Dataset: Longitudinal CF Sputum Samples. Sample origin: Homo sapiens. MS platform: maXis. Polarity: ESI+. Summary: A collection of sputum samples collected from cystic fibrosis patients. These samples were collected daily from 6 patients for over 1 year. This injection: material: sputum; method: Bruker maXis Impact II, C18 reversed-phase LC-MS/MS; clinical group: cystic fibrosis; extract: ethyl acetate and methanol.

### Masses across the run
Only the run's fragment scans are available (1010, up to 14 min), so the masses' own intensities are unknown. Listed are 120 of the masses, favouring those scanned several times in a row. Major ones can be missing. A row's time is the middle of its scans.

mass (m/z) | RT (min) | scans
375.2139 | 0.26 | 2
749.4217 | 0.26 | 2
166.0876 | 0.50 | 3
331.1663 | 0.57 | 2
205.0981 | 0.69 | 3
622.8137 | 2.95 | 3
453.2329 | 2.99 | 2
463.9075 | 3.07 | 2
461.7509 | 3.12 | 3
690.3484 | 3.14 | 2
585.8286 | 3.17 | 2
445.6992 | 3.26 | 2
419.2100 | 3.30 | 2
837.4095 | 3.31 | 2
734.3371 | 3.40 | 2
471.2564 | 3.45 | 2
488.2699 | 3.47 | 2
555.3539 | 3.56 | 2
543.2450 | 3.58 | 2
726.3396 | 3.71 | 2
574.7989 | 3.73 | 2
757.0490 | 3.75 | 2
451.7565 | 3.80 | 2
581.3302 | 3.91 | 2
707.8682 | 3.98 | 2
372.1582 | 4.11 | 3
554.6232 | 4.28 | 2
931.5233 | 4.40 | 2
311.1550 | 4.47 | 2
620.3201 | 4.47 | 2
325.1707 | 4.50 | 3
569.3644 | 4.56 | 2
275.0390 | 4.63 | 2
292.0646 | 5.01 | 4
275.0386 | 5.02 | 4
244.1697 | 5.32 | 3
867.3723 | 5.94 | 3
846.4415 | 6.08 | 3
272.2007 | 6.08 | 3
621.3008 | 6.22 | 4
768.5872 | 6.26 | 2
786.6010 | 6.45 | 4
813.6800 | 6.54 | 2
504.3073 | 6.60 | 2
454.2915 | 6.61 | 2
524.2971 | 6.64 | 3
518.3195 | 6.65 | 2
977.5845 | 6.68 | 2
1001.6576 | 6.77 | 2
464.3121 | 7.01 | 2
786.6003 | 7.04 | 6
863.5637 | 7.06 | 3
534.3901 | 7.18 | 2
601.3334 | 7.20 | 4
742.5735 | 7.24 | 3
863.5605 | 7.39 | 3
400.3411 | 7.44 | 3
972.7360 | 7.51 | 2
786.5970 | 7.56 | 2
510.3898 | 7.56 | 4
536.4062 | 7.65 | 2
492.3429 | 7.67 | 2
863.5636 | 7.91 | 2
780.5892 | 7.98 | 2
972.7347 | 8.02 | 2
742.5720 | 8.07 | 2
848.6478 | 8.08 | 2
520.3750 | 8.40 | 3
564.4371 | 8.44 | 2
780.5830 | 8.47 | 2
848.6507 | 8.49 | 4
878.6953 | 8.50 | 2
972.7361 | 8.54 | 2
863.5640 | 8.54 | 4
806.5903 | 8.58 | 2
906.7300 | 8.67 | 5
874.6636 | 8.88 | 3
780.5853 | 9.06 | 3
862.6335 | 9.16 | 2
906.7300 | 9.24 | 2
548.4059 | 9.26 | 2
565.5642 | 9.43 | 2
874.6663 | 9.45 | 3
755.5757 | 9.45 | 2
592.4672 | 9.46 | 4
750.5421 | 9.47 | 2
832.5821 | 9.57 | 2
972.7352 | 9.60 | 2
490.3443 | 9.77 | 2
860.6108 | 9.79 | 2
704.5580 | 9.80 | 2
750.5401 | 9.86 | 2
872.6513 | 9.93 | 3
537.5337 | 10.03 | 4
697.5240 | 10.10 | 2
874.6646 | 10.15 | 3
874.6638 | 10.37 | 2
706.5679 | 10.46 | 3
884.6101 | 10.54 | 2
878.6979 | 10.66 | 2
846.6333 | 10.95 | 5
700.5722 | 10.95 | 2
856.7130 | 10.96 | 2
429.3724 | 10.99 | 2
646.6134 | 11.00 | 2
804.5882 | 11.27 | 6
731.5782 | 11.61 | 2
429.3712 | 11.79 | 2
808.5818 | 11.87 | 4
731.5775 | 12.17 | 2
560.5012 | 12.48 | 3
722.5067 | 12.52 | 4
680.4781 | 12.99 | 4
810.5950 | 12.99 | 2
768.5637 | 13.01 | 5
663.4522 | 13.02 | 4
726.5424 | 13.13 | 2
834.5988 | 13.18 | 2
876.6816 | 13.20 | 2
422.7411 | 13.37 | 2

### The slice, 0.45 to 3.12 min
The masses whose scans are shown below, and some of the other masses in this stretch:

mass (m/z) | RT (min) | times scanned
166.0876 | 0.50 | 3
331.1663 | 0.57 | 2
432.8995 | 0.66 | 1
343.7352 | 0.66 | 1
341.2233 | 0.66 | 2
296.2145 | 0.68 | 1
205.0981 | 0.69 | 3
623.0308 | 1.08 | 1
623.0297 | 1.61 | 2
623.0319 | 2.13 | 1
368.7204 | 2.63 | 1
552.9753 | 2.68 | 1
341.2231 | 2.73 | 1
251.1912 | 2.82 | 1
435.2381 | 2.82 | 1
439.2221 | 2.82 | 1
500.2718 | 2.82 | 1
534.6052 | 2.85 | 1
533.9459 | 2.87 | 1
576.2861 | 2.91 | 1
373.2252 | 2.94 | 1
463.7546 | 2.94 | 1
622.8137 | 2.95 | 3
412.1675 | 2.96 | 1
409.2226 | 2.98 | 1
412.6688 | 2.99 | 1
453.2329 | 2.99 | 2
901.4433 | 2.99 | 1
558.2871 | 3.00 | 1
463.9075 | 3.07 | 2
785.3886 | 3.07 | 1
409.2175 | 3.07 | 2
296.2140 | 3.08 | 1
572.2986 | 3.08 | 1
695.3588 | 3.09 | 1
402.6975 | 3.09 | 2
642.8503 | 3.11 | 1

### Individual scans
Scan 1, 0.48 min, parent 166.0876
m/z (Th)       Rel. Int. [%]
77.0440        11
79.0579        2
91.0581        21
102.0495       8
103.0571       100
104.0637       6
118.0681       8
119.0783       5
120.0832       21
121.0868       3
Tentative composition C9H12NO2+. Some main peaks are unassigned, so the spectrum may be mixed.

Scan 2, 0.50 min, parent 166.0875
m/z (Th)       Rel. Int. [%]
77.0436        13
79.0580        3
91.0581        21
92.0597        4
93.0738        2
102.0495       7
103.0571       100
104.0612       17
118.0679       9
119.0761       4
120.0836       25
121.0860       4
Tentative composition C9H12NO2+. Some main peaks are unassigned, so the spectrum may be mixed.

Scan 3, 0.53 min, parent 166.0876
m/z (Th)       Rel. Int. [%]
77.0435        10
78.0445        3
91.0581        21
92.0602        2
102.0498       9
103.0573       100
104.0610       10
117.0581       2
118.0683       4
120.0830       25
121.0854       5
Tentative composition C9H12NO2+. Some main peaks are unassigned, so the spectrum may be mixed.

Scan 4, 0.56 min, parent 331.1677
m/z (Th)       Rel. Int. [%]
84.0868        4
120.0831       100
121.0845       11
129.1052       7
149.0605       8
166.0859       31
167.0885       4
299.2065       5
[2M+H]+, C9H11NO2, O=C(O)C(N)Cc1ccccc1, Phenylalanine [level 2]. (Carboxylic acids and derivatives).
Peak formulas, by exact mass:
  149.0605 C9H9O2+ (*C(Cc1ccccc1)C(=O)O)
  166.0859 C9H12NO2+

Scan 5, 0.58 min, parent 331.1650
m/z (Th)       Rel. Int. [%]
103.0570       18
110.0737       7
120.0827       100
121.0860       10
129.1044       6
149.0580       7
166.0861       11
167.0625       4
Tentative composition C16H24N2NaO4+. This scan alone may not settle the call. Some main peaks are unassigned, so the spectrum may be mixed.

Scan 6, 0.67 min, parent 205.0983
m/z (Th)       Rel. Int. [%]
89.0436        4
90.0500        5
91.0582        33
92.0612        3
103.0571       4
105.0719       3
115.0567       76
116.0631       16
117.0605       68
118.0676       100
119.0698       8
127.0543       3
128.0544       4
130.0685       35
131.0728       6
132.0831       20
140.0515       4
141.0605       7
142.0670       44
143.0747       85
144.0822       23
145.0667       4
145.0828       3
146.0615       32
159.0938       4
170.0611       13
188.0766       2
Tentative composition C11H13N2O2+. This scan alone may not settle the call. Some main peaks are unassigned, so the spectrum may be mixed.

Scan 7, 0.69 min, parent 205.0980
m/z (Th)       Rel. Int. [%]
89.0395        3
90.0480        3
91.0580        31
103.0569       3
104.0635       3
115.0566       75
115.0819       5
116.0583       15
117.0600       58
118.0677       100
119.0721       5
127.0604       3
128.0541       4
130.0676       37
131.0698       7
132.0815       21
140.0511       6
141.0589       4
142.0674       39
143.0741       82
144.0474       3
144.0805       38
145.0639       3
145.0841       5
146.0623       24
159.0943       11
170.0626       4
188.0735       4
Ion C11H13N2O2+, likely [M+H]+ of C11H12N2O2; structure open. Some main peaks are unassigned, so the spectrum may be mixed.

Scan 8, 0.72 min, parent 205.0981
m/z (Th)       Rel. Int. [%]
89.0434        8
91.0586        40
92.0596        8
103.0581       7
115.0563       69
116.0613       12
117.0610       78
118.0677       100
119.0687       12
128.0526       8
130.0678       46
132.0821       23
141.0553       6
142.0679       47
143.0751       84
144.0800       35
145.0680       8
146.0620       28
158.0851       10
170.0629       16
Tentative composition C11H13N2O2+. This scan alone may not settle the call. Some main peaks are unassigned, so the spectrum may be mixed.

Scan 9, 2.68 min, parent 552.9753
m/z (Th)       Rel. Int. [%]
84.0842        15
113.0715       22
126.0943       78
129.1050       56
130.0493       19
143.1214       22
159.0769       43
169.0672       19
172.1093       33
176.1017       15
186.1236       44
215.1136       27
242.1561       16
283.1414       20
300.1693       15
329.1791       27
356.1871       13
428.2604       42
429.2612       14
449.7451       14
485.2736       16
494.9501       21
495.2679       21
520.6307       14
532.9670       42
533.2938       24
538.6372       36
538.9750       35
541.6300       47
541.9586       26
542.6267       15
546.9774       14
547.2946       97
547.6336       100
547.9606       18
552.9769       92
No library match. Formula: undetermined. Losses from the precursor: HF to 532.9670. Small ions: 113.0715 C5H9N2O+.

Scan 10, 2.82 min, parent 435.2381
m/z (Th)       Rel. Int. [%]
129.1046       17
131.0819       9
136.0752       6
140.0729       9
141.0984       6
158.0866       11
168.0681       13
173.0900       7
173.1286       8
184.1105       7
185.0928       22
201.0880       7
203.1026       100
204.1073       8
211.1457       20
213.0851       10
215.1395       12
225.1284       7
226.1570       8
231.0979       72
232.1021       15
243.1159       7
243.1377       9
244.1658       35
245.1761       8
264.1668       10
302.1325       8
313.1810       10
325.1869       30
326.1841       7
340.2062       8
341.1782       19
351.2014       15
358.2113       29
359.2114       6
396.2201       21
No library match. Formula: undetermined.

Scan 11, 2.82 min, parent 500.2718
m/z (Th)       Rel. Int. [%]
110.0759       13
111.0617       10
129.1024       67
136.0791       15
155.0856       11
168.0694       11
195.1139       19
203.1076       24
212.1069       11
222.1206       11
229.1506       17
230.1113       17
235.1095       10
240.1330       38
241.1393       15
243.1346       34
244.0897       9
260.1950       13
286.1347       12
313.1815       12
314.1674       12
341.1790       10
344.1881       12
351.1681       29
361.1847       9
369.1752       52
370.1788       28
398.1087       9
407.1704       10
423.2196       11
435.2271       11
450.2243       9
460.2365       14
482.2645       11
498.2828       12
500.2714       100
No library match. Formula: undetermined. Losses from the precursor: H2O to 482.2645. Small ions: 155.0856 C12H11+.

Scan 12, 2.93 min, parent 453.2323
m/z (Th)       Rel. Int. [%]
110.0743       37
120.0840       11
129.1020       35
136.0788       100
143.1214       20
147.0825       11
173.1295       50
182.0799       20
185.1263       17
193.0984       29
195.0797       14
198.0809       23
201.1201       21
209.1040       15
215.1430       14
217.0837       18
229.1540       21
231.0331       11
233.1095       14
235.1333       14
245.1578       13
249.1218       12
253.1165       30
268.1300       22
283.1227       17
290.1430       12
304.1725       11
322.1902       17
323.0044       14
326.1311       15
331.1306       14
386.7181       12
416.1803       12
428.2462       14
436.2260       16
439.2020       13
Tentative composition C21H33N4O7+. Class: Polypeptides. This scan alone may not settle the call.
Peak formulas, by exact mass:
  129.1020 C6H13N2O+
  173.1295 C8H17N2O2+
  182.0799 C9H12NO3+
  185.1263 C9H17N2O2+
  193.0984 C10H13N2O2+
  195.0797 C14H11O+
  215.1430 C15H19O+
  229.1540 C11H21N2O3+
  231.0331 C6H7N4O6+
  235.1333 C14H19O3+
  245.1578 C10H21N4O3+
  249.1218 C13H17N2O3+
  253.1165 C12H17N2O4+
  268.1300 C12H18N3O4+
  283.1227 C8H19N4O7+
  304.1725 C14H26NO6+
  322.1902 C20H24N3O+
  326.1311 C14H20N3O6+

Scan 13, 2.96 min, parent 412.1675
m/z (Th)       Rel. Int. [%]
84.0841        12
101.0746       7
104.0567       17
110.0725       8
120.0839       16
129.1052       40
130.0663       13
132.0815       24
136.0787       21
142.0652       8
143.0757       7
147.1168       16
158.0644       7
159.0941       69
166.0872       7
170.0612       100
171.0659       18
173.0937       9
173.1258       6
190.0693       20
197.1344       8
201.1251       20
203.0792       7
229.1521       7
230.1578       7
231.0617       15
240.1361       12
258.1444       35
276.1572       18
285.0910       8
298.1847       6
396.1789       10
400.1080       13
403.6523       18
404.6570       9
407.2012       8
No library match. Formula: undetermined. Small ions: 147.1168 C11H15+, 142.0652 C10H8N+.

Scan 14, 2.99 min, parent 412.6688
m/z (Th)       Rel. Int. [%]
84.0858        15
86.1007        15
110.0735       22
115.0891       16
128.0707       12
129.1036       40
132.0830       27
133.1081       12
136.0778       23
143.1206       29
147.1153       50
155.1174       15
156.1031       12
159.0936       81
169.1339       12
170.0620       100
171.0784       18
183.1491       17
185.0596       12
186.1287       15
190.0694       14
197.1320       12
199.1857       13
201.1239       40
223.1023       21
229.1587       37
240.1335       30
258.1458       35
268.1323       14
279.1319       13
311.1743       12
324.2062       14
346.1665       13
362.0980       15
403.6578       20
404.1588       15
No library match. Formula: undetermined. Small ions: 156.1031 C8H14NO2+, 129.1036 C6H13N2O+.

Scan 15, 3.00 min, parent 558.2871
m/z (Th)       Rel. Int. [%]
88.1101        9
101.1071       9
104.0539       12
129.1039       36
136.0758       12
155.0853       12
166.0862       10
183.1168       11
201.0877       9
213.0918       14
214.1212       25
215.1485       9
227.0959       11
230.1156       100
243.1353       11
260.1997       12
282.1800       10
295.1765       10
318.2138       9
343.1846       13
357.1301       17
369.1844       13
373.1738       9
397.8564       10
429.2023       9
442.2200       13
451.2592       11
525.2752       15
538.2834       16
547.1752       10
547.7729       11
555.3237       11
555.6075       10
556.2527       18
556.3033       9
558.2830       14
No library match. Formula: undetermined. Losses from the precursor: HF to 538.2834. Small ions: 101.1071 C5H13N2+, 88.1101 C5H14N+.

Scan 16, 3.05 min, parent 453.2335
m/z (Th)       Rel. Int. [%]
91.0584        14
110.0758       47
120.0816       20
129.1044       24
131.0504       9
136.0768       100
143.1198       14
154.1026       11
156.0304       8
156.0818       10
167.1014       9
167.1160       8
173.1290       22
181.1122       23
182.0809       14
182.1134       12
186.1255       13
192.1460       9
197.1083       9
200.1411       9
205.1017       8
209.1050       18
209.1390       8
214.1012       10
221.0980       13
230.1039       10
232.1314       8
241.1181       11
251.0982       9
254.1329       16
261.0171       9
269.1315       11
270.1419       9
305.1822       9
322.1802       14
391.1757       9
Tentative composition C21H33N4O7+. This scan alone may not settle the call.
Peak formulas, by exact mass:
  120.0816 C8H10N+
  131.0504 C9H7O+
  136.0768 C8H10NO+
  156.0304 C6H6NO4+
  156.0818 C11H10N+
  167.1014 C5H15N2O4+
  167.1160 C9H15N2O+
  173.1290 C8H17N2O2+
  182.0809 C9H12NO3+
  182.1134 C5H16N3O4+
  186.1255 C13H16N+
  197.1083 C13H13N2+
  205.1017 C16H13+
  214.1012 C5H16N3O6+
  221.0980 C16H13O+
  232.1314 C14H18NO2+
  241.1181 C11H17N2O4+
  251.0982 C7H15N4O6+
  254.1329 C8H20N3O6+
  269.1315 C9H21N2O7+
Ranked candidates for C21H32N4O7 [M+H]+:
  CC(C)CC(NC(=O)C(N)CO)C(=O)NC(Cc1ccc(O)cc1)C(=O)NC(C)C(=O)O, p=0.24
  other, p=0.76

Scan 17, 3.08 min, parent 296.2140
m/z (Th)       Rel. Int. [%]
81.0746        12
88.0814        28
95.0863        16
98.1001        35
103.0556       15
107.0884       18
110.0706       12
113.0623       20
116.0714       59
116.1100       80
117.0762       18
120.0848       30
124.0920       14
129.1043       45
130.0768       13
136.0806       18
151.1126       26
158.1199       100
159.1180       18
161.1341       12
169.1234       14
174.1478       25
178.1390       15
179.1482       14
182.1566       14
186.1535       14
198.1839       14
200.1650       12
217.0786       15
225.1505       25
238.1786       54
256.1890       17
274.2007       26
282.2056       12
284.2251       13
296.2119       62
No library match. Formula: undetermined. Small ions: 95.0863 C7H11+.

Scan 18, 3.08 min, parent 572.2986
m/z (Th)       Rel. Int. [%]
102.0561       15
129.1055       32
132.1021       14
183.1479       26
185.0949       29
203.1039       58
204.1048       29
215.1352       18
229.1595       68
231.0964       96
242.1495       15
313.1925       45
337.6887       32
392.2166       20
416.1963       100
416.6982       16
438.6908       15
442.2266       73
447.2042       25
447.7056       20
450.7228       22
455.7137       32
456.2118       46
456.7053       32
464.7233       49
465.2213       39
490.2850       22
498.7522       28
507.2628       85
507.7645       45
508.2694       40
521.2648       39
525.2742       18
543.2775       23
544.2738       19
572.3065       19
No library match. Ranked ion formulas (unconfirmed): C28H47NO9P+ 0.11. Small ions: 102.0561 C4H8NO2+.

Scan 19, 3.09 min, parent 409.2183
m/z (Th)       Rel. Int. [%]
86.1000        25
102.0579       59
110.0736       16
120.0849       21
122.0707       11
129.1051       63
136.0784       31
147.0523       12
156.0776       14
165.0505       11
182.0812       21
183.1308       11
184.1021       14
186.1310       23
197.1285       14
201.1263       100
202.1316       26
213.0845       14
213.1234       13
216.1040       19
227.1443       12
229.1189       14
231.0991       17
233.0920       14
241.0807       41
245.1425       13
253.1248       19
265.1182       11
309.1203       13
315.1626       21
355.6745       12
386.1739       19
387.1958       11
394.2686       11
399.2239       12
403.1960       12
Tentative composition C22H33O7+. The call may need more than this one scan. Some main peaks are unassigned, so the spectrum may be mixed.

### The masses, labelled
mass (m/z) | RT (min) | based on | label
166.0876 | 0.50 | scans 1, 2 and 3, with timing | probably [M+H]+ of the molecule that gives 331.1663 (putatively Phenylalanine)
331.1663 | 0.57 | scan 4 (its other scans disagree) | putatively Phenylalanine, C9H11NO2 [2M+H]+
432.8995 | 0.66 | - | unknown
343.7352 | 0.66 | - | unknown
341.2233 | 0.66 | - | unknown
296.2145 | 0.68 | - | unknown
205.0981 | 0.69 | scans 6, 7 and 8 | probably C11H12N2O2 [M+H]+ (the spectrum may be mixed)
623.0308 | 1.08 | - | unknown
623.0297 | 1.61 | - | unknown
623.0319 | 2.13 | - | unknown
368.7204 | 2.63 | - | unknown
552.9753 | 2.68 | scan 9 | unknown
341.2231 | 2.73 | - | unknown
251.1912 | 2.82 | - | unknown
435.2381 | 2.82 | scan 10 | unknown
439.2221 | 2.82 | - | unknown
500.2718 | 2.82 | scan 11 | unknown
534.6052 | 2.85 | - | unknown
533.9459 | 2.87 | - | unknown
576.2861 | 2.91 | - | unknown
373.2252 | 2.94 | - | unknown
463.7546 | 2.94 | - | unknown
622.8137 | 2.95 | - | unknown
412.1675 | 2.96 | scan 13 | unknown
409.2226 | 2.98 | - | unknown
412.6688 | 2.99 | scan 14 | unknown
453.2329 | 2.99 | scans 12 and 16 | tentatively C21H33N4O7+
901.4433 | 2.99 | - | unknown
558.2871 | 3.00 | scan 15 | unknown
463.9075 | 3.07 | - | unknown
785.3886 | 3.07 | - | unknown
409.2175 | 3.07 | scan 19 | tentatively C22H33O7+ (the spectrum may be mixed)
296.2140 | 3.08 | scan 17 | unknown
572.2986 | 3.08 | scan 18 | unknown
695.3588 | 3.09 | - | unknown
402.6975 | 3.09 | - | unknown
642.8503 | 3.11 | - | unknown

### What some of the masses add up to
- At 0.57 min, 2 masses probably come from one molecule, putatively Phenylalanine (C9H11NO2): 331.1663 [2M+H]+ and 166.0876 [M+H]+.